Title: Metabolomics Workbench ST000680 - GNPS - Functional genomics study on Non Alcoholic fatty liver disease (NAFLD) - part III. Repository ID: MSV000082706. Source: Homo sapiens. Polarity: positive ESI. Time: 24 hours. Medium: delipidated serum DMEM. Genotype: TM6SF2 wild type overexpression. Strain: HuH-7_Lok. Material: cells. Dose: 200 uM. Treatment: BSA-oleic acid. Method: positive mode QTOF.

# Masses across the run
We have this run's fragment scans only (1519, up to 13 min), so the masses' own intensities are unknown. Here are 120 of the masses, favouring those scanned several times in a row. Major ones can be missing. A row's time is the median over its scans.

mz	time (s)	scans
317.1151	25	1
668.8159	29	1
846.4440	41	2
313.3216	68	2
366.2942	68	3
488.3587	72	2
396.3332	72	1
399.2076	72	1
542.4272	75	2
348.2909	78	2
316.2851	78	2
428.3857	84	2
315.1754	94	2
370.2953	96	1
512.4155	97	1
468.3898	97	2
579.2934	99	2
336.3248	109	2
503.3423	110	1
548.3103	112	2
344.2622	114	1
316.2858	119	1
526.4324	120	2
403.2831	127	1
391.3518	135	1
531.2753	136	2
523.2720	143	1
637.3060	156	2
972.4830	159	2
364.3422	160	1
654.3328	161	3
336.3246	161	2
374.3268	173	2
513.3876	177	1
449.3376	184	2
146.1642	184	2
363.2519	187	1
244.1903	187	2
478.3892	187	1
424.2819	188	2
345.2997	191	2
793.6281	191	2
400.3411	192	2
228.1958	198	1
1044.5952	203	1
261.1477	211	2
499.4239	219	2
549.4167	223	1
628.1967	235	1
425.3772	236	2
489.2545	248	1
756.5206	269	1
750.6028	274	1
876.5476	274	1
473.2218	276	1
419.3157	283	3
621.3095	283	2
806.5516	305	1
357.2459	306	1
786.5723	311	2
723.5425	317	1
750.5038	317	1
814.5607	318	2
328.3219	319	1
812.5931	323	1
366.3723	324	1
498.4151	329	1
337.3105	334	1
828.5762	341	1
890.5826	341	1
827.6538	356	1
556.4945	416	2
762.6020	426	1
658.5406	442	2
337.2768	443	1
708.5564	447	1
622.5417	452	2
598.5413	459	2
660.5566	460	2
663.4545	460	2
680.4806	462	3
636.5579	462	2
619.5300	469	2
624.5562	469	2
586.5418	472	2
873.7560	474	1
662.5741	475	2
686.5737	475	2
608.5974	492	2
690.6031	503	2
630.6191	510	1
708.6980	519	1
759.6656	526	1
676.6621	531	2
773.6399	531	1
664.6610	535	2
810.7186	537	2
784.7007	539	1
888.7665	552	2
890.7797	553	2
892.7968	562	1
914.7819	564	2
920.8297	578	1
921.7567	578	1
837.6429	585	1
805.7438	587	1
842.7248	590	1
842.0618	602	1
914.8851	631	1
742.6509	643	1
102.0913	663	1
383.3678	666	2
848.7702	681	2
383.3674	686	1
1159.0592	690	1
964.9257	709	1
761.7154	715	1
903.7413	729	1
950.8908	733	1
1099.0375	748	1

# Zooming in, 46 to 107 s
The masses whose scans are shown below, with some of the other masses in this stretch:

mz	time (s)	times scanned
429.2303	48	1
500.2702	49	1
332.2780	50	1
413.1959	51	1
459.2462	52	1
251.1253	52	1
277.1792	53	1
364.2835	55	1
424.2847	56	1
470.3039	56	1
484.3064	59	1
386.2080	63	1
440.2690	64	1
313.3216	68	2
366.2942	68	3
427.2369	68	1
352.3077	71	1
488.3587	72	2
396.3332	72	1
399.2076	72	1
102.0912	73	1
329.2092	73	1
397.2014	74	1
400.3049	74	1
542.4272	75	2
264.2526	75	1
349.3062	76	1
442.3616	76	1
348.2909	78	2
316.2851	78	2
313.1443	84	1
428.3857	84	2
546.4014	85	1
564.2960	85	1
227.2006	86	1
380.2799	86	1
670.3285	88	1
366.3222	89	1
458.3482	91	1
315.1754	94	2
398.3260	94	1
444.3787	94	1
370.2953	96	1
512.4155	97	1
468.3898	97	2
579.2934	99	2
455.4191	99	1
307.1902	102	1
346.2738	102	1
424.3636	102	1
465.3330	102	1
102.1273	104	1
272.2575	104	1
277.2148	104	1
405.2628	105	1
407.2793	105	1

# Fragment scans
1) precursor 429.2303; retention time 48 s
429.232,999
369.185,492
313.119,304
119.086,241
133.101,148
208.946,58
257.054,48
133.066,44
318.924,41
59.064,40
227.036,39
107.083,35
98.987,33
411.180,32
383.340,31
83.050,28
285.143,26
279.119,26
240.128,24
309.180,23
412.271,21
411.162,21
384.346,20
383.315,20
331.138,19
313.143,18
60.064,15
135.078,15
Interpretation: Small ions: 133.101 C10H13+, 119.086 C9H11+, 83.050 C5H7O+. No confident formula. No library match.

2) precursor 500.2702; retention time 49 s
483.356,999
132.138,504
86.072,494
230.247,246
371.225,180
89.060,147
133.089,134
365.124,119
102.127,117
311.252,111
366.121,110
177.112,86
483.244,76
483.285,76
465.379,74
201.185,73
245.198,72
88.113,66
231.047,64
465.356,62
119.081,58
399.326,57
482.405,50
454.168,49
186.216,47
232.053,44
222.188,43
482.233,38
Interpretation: Neutral losses: C5H7NO3 to 371.225. Small ions: 132.138 C7H18NO+, 119.081 C4H11N2O2+, 102.127 C6H16N+, 89.060 C4H9O2+. No confident formula. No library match.

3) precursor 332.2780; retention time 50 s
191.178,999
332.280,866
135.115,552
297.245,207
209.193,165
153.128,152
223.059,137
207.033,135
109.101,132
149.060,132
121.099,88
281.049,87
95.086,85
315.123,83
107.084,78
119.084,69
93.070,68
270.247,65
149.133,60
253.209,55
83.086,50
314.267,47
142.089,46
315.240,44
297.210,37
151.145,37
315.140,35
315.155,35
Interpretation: Reads as metal adduct ion. This scan alone may not settle the call. (p = 0.93)

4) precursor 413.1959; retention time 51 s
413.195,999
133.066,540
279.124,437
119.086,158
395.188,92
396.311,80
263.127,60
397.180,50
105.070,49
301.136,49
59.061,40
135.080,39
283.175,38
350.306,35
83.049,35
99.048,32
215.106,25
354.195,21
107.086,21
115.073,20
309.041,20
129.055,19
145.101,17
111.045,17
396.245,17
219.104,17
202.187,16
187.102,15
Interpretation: Small ions: 105.070 C8H9+, 83.049 C5H7O+. No confident formula. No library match.

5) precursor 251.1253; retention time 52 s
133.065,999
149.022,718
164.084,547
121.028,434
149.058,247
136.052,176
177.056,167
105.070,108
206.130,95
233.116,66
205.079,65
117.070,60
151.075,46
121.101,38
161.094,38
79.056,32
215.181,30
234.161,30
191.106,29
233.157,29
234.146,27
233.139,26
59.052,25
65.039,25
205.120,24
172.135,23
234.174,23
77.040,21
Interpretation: No confident formula. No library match.

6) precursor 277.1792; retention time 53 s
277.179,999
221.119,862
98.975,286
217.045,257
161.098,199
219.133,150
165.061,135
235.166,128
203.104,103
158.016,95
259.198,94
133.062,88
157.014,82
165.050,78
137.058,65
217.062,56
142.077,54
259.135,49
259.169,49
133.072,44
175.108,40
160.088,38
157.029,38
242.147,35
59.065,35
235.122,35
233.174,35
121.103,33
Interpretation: Best ion formula, uncertain: C17H25O3+.

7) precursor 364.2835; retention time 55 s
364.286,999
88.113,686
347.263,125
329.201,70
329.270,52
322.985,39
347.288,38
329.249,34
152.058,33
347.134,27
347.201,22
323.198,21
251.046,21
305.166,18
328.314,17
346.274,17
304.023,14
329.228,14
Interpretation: Best ion formula, uncertain: C22H38NO3+. This scan alone may not settle the call. (p = 0.88).
Peak assignments: 88.113 = C5H14N+; 364.286 = precursor

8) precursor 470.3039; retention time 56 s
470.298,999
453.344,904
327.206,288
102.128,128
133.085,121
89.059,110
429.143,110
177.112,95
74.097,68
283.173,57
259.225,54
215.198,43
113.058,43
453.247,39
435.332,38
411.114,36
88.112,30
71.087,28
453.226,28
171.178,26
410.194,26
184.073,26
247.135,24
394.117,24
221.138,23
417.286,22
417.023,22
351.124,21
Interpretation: Small ions: 102.128 C6H16N+, 89.059 C4H9O2+, 74.097 C4H12N+. No confident formula. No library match.

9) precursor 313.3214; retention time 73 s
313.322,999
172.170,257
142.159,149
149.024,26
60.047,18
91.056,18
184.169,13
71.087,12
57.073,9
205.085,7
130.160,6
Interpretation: Ion C19H41N2O+, likely [M+H]+ of C19H40N2O; structure open. (p = 0.98).
Structure candidates for C19H40N2O [M+H]+, most likely first: CCCCCCCCNCCC(=O)NCCCCCCCC (in silico), p=10%; something else, p=90%
Peak assignments: 142.159 = C9H20N+ loss of C10H21NO; 172.170 = C10H22NO+ loss of C9H19N; 184.169 = C11H22NO+ loss of C8H19N; 313.322 = precursor

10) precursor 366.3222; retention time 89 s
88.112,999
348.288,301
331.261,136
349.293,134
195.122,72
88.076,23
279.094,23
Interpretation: Best ion formula, uncertain: C19H44NO5+. (p = 0.55).
Peak assignments: 195.122 = C8H19O5+ loss of C11H25N

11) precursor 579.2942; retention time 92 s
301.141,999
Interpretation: Ion formula C32H44NaO8+; adduct and structure open. (p = 0.94).
Peak assignments: 301.141 = C16H22NaO4+

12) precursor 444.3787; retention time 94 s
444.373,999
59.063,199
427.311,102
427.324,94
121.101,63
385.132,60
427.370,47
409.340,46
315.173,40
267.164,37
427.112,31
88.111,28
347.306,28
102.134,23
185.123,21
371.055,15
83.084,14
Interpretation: Neutral losses: H2O + NH3 to 409.340. Small ions: 121.101 C9H13+. No confident formula. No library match.

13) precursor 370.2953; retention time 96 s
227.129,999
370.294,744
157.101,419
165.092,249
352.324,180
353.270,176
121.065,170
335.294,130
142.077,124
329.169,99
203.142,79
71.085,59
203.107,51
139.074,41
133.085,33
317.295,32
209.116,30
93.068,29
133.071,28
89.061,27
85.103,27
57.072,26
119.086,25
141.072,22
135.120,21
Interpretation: Ion C21H40NO4+, likely [M+NH4]+ of C21H36O4; structure open. (p = 0.99).
Structure candidates for C21H36O4 [M+NH4]+, most likely first: CCCCCCC(C)(C)c1ccc(OCCOCCOCCO)cc1, p=38%; something else, p=62%
Peak assignments: 71.085 = C5H11+; 121.065 = C8H9O+; 142.077 = C11H10+•; 157.101 = C12H13+; 165.092 = C10H13O2+; 203.107 = C13H15O2+; 227.129 = C12H19O4+ loss of C9H21N; 370.294 = precursor

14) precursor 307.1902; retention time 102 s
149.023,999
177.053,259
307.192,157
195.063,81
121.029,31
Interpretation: [M+H]+ of C18H26O4; a weak lead is 2-O-(3-methylbutyl) 1-O-pentyl benzene-1,2-dicarboxylate, CCCCCOC(=O)c1ccccc1C(=O)OCCC(C)C or something close to it. (p = 0.51).
Peak assignments: 149.023 = C8H5O3+ loss of C10H22O; 307.192 = precursor

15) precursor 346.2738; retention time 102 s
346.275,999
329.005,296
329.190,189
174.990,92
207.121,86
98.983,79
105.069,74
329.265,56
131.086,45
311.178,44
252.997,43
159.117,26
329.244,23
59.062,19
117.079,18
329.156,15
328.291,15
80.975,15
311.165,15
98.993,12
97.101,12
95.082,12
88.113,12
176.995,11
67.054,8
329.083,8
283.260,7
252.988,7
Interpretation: Best ion formula, uncertain: C22H36NO2+.

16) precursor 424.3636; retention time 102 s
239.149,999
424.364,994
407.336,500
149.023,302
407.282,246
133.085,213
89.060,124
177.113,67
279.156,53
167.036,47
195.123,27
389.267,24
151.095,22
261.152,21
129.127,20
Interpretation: [M+NH4]+ of C22H46O6; a weak lead is Laureth-5, CCCCCCCCCCCCOCCOCCOCCOCCOCCO or something close to it. (p = 0.67). Likely class: Organooxygen compounds.
Peak assignments: 239.149 = C10H23O6+ loss of C12H27N; 407.336 = C22H47O6+ loss of NH3; 424.364 = precursor

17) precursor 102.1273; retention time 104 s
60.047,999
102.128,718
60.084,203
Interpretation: Best ion formula, uncertain: C6H16N+.

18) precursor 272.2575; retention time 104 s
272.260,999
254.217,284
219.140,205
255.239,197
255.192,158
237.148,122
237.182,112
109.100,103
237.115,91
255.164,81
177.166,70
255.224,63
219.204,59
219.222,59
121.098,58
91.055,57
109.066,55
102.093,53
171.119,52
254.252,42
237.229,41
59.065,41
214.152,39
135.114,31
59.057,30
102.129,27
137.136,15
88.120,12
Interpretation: Ion formula C16H34NO2+; adduct and structure open. This scan alone may not settle the call.

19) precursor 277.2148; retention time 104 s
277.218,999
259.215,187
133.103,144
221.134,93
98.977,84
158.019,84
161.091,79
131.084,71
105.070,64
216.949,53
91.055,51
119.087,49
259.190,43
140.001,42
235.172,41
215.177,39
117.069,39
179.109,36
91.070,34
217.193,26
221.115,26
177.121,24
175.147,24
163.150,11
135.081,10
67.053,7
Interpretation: Neutral losses: C2H4O2 to 217.193. Small ions: 135.081 C9H11O+, 117.069 C9H9+, 105.070 C8H9+, 91.055 C7H7+. No confident formula. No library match.

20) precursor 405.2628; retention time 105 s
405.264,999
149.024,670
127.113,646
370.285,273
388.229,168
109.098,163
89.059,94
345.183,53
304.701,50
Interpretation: Best ion formula, uncertain: C24H37O5+. This scan alone may not settle the call.

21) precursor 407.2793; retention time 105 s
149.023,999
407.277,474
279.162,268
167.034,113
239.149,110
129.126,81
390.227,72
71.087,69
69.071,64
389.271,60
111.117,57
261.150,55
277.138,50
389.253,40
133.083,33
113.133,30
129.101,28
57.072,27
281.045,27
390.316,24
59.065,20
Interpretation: Ion C24H39O5+, likely [M+H]+ of C24H38O5; structure open. (p = 0.92). Likely class: Benzene and substituted derivatives. This scan alone may not settle the call.
Peak assignments: 111.117 = C8H15+; 129.126 = C8H17O+; 149.023 = C8H5O3+; 167.034 = C8H7O4+; 407.277 = precursor

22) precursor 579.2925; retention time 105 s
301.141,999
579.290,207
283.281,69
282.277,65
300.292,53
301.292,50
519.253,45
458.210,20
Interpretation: Best ion formula, uncertain: C32H44NaO8+. (p = 0.55).
Peak assignments: 301.141 = C16H22NaO4+; 579.290 = precursor

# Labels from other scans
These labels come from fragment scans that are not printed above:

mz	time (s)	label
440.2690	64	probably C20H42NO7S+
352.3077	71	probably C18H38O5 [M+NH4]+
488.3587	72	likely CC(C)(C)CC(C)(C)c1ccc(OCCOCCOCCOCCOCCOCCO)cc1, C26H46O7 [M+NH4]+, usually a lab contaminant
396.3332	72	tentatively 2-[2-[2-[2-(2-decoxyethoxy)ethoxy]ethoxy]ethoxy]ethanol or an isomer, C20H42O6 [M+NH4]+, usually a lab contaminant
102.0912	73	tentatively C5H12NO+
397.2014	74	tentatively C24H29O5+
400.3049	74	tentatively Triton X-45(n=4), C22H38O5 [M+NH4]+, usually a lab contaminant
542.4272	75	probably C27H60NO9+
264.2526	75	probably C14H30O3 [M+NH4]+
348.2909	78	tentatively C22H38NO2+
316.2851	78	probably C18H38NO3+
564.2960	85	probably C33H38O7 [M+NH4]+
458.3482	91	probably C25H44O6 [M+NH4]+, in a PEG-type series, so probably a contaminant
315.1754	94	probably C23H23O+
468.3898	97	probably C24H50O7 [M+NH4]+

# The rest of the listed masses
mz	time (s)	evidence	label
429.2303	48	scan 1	no label
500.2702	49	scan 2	no label
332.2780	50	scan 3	probably a metal adduct ion
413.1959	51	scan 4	no label
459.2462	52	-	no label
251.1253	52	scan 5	no label
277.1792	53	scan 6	tentatively C17H25O3+
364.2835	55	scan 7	tentatively C22H38NO3+
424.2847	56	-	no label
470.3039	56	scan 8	no label
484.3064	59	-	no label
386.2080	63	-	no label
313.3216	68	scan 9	probably C19H40N2O [M+H]+
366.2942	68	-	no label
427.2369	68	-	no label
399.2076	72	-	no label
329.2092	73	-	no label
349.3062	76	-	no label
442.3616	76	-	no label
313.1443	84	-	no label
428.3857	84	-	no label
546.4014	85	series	probably a PEG-type polymer or detergent, in a series 44.026 Da apart in neutral mass
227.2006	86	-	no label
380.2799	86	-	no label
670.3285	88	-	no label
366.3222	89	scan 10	tentatively C19H44NO5+
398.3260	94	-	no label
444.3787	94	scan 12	no label
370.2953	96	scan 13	probably C21H36O4 [M+NH4]+, in a PEG-type series, so probably a contaminant
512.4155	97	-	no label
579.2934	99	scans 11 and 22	C32H44NaO8+
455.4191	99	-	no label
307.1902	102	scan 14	tentatively 2-O-(3-methylbutyl) 1-O-pentyl benzene-1,2-dicarboxylate or an isomer, C18H26O4 [M+H]+, usually a lab contaminant
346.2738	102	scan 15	tentatively C22H36NO2+
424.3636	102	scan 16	tentatively Laureth-5 or an isomer, C22H46O6 [M+NH4]+, usually a lab contaminant
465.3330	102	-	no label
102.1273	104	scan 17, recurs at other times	tentatively C6H16N+ (perhaps background, or a peak's tail)
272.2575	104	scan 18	probably C16H34NO2+
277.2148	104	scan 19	no label
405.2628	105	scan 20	tentatively C24H37O5+
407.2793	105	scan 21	probably C24H38O5 [M+H]+